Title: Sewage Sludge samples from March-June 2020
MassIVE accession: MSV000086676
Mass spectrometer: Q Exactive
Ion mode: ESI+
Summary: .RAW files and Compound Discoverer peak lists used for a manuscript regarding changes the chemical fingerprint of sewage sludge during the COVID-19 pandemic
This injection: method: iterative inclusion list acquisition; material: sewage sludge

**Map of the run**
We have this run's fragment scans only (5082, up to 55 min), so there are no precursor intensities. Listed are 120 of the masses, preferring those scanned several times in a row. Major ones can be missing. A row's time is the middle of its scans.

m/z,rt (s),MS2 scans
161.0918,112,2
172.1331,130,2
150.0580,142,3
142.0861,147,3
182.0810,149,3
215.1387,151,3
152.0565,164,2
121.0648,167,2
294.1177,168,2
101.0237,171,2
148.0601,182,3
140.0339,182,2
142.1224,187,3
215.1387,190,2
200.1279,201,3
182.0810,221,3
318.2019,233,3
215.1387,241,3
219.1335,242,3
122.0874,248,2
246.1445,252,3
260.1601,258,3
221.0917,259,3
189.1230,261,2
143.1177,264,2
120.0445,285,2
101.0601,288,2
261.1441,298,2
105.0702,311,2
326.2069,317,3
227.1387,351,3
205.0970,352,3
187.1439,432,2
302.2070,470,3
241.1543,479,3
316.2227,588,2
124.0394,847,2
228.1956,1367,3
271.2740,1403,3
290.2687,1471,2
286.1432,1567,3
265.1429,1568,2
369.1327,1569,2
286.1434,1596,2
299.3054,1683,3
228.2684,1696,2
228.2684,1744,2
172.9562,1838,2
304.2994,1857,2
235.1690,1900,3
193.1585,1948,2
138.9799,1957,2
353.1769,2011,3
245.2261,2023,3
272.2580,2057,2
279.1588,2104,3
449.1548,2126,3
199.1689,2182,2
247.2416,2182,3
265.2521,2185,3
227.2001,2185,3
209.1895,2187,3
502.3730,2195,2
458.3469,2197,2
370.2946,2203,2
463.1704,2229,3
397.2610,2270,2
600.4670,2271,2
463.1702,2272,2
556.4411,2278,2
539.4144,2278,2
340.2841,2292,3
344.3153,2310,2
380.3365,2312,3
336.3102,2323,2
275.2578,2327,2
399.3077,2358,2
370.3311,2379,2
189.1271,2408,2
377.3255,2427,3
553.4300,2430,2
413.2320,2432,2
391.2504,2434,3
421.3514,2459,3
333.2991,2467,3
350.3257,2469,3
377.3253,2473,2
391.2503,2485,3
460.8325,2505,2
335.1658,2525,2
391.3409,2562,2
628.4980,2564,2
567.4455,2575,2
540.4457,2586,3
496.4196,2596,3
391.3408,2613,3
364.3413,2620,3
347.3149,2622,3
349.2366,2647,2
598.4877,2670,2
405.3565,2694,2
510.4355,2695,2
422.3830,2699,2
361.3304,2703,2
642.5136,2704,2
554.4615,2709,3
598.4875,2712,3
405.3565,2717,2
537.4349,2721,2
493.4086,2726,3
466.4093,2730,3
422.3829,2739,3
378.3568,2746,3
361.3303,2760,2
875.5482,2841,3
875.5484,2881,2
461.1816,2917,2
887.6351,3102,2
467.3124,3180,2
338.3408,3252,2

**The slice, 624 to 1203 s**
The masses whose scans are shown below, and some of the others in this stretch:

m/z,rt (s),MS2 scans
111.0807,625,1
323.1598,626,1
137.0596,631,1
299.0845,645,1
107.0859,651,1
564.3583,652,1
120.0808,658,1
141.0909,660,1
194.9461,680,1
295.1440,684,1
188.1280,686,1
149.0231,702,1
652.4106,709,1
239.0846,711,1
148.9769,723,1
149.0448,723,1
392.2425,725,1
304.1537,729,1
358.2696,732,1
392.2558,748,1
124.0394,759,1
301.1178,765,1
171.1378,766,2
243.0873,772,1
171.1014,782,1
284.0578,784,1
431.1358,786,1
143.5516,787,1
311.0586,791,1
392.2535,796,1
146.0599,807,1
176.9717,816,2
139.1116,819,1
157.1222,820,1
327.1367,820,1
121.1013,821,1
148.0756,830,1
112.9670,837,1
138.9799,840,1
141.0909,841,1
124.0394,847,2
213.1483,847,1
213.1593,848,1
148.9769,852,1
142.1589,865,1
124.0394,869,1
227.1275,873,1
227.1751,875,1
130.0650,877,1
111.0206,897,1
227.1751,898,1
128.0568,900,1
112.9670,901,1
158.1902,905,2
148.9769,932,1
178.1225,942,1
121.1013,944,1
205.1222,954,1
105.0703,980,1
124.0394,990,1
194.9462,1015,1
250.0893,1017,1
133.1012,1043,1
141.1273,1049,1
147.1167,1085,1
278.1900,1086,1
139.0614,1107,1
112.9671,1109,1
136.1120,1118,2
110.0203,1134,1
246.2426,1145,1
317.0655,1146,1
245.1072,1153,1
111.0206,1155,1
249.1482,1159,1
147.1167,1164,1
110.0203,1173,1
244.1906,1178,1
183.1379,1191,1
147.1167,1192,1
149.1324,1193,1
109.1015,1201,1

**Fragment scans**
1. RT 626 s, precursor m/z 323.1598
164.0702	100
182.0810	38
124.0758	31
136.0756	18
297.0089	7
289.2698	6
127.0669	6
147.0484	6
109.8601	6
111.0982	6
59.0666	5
Best ion formula, uncertain: C16H23N2O5+. The call may need more than this one scan.
Annotated peaks: 124.0758 C7H10NO+ | 136.0756 C8H10NO+ | 164.0702 C9H10NO2+ | 182.0810 C9H12NO3+

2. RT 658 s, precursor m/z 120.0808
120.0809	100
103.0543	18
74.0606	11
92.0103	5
Best ion formula, uncertain: C8H10N+. Possibly formed in the source.
Annotated peaks: 103.0543 C8H7+ (loss of NH3) | 120.0809 C8H10N+ (precursor)

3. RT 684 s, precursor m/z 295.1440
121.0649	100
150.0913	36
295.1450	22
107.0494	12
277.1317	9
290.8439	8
Ion C18H19N2O2+, likely [M+H]+ of C18H18N2O2; structure open.
Annotated peaks: 107.0494 C7H7O+ | 121.0649 C8H9O+ | 150.0913 C9H12NO+ | 295.1450 C18H19N2O2+ (precursor)

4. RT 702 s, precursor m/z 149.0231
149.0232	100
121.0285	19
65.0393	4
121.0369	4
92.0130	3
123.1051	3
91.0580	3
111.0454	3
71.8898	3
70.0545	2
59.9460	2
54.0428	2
Ion formula C8H5O3+; adduct and structure open.

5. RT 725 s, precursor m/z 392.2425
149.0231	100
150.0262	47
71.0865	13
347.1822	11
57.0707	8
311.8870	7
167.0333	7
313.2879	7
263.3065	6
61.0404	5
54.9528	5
Best ion formula, uncertain: C22H34NO5+. The call may need more than this one scan.
Annotated peaks: 57.0707 C4H9+ | 71.0865 C5H11+ | 149.0231 C8H5O3+

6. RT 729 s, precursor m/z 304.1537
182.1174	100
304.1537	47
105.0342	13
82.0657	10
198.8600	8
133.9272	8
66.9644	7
Likely Cocaine, COC(=O)C1C(OC(=O)c2ccccc2)CC2CCC1N2C (C17H21NO4, [M+H]+). Class: Benzene and substituted derivatives.
Annotated peaks: 82.0657 C5H8N+ | 105.0342 C7H5O+ benzoyl | 182.1174 C10H16NO2+ | 304.1537 C17H22NO4+ (precursor)
Chance of each structure for C17H21NO4 [M+H]+: Cocaine, COC(=O)C1C(OC(=O)c2ccccc2)CC2CCC1N2C: 88% | something else: 12%

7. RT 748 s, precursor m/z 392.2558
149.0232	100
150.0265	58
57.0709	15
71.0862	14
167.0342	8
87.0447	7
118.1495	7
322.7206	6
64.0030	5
Small ions: 87.0447 C4H7O2+, 71.0862 C5H11+. No confident formula. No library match.

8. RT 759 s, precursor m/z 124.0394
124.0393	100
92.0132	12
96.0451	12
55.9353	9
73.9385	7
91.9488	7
Best ion formula, uncertain: C6H6NO2+.
Annotated peaks: 96.0451 C5H6NO+ (loss of CO) | 124.0393 C6H6NO2+ (precursor)
Chance of each structure for C6H5NO2 [M+H]+: Isonicotinic acid, O=C(O)c1ccncc1: 16% | something else: 84%

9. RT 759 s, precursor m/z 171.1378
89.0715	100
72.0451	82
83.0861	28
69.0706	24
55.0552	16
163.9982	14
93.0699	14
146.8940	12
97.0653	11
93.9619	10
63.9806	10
Best ion formula, uncertain: C10H19O2+. The call may need more than this one scan.

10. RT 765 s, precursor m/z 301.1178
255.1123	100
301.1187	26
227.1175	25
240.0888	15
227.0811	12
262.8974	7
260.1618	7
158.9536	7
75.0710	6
Ion C16H17N2O4+, likely [M+H]+ of C16H16N2O4; structure open.

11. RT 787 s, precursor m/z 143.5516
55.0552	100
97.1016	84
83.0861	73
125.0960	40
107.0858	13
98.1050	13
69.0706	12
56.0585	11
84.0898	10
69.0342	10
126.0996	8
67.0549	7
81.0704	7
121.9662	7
No confident formula. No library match.

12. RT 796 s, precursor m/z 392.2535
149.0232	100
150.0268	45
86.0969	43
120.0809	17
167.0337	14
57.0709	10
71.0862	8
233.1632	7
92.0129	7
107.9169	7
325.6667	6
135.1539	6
Tentatively Leu-Leu-Phe, CC(C)CC(N)C(=O)NC(CC(C)C)C(=O)NC(Cc1ccccc1)C(=O)O or a related isomer (C21H33N3O4, [M+H]+). Class: Polypeptides. A better scan would help confirm this.
Annotated peaks: 57.0709 C4H9+ | 71.0862 C5H11+ | 86.0969 C5H12N+ | 120.0809 C8H10N+ | 149.0232 C8H5O3+ | 167.0337 C8H7O4+
Chance of each structure for C21H33N3O4 [M+H]+: Leu-Leu-Phe, CC(C)CC(N)C(=O)NC(CC(C)C)C(=O)NC(Cc1ccccc1)C(=O)O: 21% | Leu-Ile-Phe, CCC(C)C(NC(=O)C(N)CC(C)C)C(=O)NC(Cc1ccccc1)C(=O)O: 9% | Ile-Leu-Phe, CCC(C)C(N)C(=O)NC(CC(C)C)C(=O)NC(Cc1ccccc1)C(=O)O: 5% | Ile-Ile-Phe, CCC(C)C(N)C(=O)NC(C(=O)NC(Cc1ccccc1)C(=O)O)C(C)CC: 5% | something else: 60%

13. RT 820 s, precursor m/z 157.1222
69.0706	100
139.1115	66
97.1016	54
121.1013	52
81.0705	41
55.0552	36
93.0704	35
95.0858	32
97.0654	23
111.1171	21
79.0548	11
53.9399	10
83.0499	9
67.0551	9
Tentatively Delta-nonalactone, CCCCC1CCCC(=O)O1 or a related isomer (C9H16O2, [M+H]+). Class: Lactones.
Annotated peaks: 55.0552 C4H7+ | 67.0551 C5H7+ (loss of C4H10O2) | 69.0706 C5H9+ (loss of C4H8O2) | 79.0548 C6H7+ | 81.0705 C6H9+ (loss of C3H8O2) | 83.0499 C5H7O+ (loss of C4H10O) | 93.0704 C7H9+ | 95.0858 C7H11+ (loss of C2H6O2) | 97.0654 C6H9O+ (loss of C3H8O) | 97.1016 C7H13+ (loss of C2H4O2) | 111.1171 C8H15+ (loss of CH2O2) | 121.1013 C9H13+ (loss of 2 H2O) | 139.1115 C9H15O+ (loss of H2O)
Chance of each structure for C9H16O2 [M+H]+: Delta-nonalactone, CCCCC1CCCC(=O)O1: 14% | -Nonanolactone, CCCCCC1CCC(=O)O1: 14% | 3-Methyl-4-octanolide, CCCCC1OC(=O)CC1C: 5% | 4-Hydroxynonenal, CCCCCC(O)C=CC=O: 3% | something else: 64%

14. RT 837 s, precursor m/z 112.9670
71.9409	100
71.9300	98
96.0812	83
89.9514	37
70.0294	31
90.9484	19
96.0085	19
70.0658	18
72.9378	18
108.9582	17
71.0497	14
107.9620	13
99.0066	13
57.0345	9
Likely inorganic or metal-containing ion. A better scan would help confirm this.

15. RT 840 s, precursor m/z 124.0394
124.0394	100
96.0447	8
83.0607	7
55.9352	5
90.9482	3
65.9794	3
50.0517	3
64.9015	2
Ion C6H6NO2+, likely [M+H]+ of C6H5NO2; structure open.

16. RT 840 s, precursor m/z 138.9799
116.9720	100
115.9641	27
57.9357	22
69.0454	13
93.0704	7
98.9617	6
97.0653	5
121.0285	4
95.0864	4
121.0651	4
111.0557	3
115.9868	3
Likely inorganic or metal-containing ion.

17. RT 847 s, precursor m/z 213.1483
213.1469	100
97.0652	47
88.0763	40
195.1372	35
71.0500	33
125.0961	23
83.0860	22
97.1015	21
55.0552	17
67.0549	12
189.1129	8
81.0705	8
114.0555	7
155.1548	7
Small ions: 155.1548 C9H19N2+, 125.0961 C8H13O+, 97.1015 C7H13+, 97.0652 C6H9O+, 83.0860 C6H11+, 81.0705 C6H9+, 67.0549 C5H7+. No confident formula. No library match.

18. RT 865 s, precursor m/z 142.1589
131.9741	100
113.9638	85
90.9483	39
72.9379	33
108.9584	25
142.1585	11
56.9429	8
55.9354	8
Likely inorganic or metal-containing ion.

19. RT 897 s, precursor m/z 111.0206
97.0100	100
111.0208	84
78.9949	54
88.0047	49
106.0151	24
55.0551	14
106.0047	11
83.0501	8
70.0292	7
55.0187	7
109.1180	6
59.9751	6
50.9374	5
Neutral losses: CH4O to 78.9949. No confident formula. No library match.

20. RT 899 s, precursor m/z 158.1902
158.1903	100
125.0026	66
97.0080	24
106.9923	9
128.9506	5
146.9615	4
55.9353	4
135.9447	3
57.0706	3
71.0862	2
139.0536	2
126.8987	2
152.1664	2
Best ion formula, uncertain: C10H24N+. The call may need more than this one scan.

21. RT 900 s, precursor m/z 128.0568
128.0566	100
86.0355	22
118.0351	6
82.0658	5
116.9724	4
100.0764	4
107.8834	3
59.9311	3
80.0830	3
Tentatively Ammeline, Nc1nc(N)nc(O)n1 or a related isomer (C3H5N5O, [M+H]+).

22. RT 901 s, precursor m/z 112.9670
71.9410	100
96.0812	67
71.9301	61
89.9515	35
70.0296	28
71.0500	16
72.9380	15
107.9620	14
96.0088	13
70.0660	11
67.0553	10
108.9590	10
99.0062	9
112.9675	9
Likely inorganic or metal-containing ion. A better scan would help confirm this.

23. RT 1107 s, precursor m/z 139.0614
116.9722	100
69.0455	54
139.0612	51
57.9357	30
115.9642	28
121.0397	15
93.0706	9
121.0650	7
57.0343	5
No confident formula. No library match.

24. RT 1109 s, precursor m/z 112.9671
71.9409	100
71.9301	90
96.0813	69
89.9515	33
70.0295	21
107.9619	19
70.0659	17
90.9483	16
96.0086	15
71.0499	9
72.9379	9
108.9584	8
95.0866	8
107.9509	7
Likely inorganic or metal-containing ion.

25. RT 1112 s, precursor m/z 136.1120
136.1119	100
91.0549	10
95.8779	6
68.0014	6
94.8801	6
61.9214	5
Ion formula C9H14N+; adduct and structure open.

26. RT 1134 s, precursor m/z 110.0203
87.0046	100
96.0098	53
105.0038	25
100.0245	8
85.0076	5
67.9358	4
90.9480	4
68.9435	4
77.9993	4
Likely inorganic or metal-containing ion.

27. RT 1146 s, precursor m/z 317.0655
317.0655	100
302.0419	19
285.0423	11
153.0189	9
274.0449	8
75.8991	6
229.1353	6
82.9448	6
Best ion formula, uncertain: C16H13O7+. A better scan would help confirm this.

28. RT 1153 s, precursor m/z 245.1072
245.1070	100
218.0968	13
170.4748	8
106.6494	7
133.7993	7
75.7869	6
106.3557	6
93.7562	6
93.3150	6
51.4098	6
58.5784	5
Best ion formula, uncertain: C17H13N2+. A better scan would help confirm this.

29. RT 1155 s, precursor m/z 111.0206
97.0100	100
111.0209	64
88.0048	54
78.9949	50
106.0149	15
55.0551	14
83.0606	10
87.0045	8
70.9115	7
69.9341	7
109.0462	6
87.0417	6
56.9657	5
Neutral losses: CH4O to 78.9949. No confident formula. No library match.

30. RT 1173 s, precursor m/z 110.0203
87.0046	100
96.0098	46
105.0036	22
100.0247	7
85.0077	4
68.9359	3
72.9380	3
Likely inorganic or metal-containing ion.

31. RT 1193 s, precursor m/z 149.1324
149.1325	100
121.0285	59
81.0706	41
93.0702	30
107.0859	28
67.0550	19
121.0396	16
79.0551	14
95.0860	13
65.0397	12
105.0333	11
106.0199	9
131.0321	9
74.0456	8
Ion formula C11H17+; adduct and structure open.
Annotated peaks: 65.0397 C5H5+ (loss of C6H12) | 67.0550 C5H7+ (loss of C6H10) | 79.0551 C6H7+ (loss of C5H10) | 81.0706 C6H9+ (loss of C5H8) | 93.0702 C7H9+ (loss of C4H8) | 95.0860 C7H11+ (loss of C4H6) | 107.0859 C8H11+ (loss of C3H6) | 149.1325 C11H17+ (precursor)

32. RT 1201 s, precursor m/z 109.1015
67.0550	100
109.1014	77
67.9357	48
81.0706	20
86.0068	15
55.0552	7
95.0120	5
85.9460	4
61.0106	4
Neutral losses: C2H4 to 81.0706, C3H6 to 67.0550. No confident formula. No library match.

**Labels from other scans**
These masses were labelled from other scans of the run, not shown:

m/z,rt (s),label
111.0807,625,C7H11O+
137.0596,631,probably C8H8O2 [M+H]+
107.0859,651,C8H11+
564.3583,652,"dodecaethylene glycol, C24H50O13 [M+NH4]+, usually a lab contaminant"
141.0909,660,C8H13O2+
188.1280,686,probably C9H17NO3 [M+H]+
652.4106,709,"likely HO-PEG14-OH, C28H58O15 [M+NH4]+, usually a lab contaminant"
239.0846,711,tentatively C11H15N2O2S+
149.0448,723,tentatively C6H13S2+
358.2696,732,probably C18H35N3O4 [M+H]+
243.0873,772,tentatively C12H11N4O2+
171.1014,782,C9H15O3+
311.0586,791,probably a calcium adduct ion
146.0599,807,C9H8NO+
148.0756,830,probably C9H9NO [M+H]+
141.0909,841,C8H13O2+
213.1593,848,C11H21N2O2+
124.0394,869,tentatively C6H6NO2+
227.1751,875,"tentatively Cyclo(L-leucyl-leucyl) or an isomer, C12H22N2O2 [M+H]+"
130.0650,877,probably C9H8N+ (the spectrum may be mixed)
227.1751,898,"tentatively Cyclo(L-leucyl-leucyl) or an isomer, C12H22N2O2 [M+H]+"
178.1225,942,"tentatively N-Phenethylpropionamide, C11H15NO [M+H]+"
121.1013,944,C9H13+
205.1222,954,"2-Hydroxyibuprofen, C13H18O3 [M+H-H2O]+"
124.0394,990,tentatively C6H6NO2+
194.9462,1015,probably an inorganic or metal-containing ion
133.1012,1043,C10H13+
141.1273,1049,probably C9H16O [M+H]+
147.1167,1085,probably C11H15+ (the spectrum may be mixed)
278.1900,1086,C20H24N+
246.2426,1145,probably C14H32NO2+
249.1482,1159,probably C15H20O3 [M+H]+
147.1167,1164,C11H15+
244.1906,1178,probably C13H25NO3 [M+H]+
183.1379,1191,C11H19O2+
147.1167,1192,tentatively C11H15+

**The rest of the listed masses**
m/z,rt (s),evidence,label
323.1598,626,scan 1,tentatively C16H23N2O5+
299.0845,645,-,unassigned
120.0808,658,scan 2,tentatively C8H10N+
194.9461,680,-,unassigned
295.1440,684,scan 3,probably C18H18N2O2 [M+H]+
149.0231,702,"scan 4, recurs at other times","probably C8H5O3+ (perhaps background, or a peak's tail)"
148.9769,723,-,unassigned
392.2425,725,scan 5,tentatively C22H34NO5+
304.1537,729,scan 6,"likely Cocaine, C17H21NO4 [M+H]+"
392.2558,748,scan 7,unassigned
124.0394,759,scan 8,tentatively C6H6NO2+
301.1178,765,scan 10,probably C16H16N2O4 [M+H]+
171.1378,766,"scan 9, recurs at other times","tentatively C10H19O2+ (perhaps background, or a peak's tail)"
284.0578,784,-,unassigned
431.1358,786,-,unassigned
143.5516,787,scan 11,unassigned
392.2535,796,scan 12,"tentatively Leu-Leu-Phe or an isomer, C21H33N3O4 [M+H]+"
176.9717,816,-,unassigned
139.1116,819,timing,probably [M+H-H2O]+ of the molecule that gives 157.1222 (tentatively Delta-nonalactone or an isomer)
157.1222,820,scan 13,"tentatively Delta-nonalactone or an isomer, C9H16O2 [M+H]+"
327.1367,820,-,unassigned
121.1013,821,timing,probably [M+H-2H2O]+ of the molecule that gives 157.1222 (tentatively Delta-nonalactone or an isomer)
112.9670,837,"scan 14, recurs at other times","probably an inorganic or metal-containing ion (perhaps background, or a peak's tail)"
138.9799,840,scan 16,probably an inorganic or metal-containing ion
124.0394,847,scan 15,probably C6H5NO2 [M+H]+
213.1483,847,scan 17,unassigned
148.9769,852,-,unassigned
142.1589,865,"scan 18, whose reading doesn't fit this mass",unassigned
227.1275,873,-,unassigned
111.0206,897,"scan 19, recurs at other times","unassigned (perhaps background, or a peak's tail)"
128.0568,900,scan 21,"tentatively Ammeline or an isomer, C3H5N5O [M+H]+"
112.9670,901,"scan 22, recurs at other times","probably an inorganic or metal-containing ion (perhaps background, or a peak's tail)"
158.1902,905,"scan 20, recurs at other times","tentatively C10H24N+ (perhaps background, or a peak's tail)"
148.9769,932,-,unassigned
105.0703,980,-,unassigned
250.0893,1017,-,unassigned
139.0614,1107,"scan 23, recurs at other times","unassigned (perhaps background, or a peak's tail)"
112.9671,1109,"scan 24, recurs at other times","probably an inorganic or metal-containing ion (perhaps background, or a peak's tail)"
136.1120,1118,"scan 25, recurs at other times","probably C9H14N+ (perhaps background, or a peak's tail)"
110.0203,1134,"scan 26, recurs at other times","probably an inorganic or metal-containing ion (perhaps background, or a peak's tail)"
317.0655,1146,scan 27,tentatively C16H13O7+
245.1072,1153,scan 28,tentatively C17H13N2+
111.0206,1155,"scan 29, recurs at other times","unassigned (perhaps background, or a peak's tail)"
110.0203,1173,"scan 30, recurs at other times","probably an inorganic or metal-containing ion (perhaps background, or a peak's tail)"
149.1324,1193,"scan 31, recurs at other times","C11H17+ (perhaps background, or a peak's tail)"
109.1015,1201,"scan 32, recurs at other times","unassigned (perhaps background, or a peak's tail)"

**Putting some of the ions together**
- At 820 s, 3 masses probably come from one molecule, tentatively Delta-nonalactone or an isomer (C9H16O2): 157.1222 [M+H]+, 139.1116 [M+H-H2O]+ and 121.1013 [M+H-2H2O]+.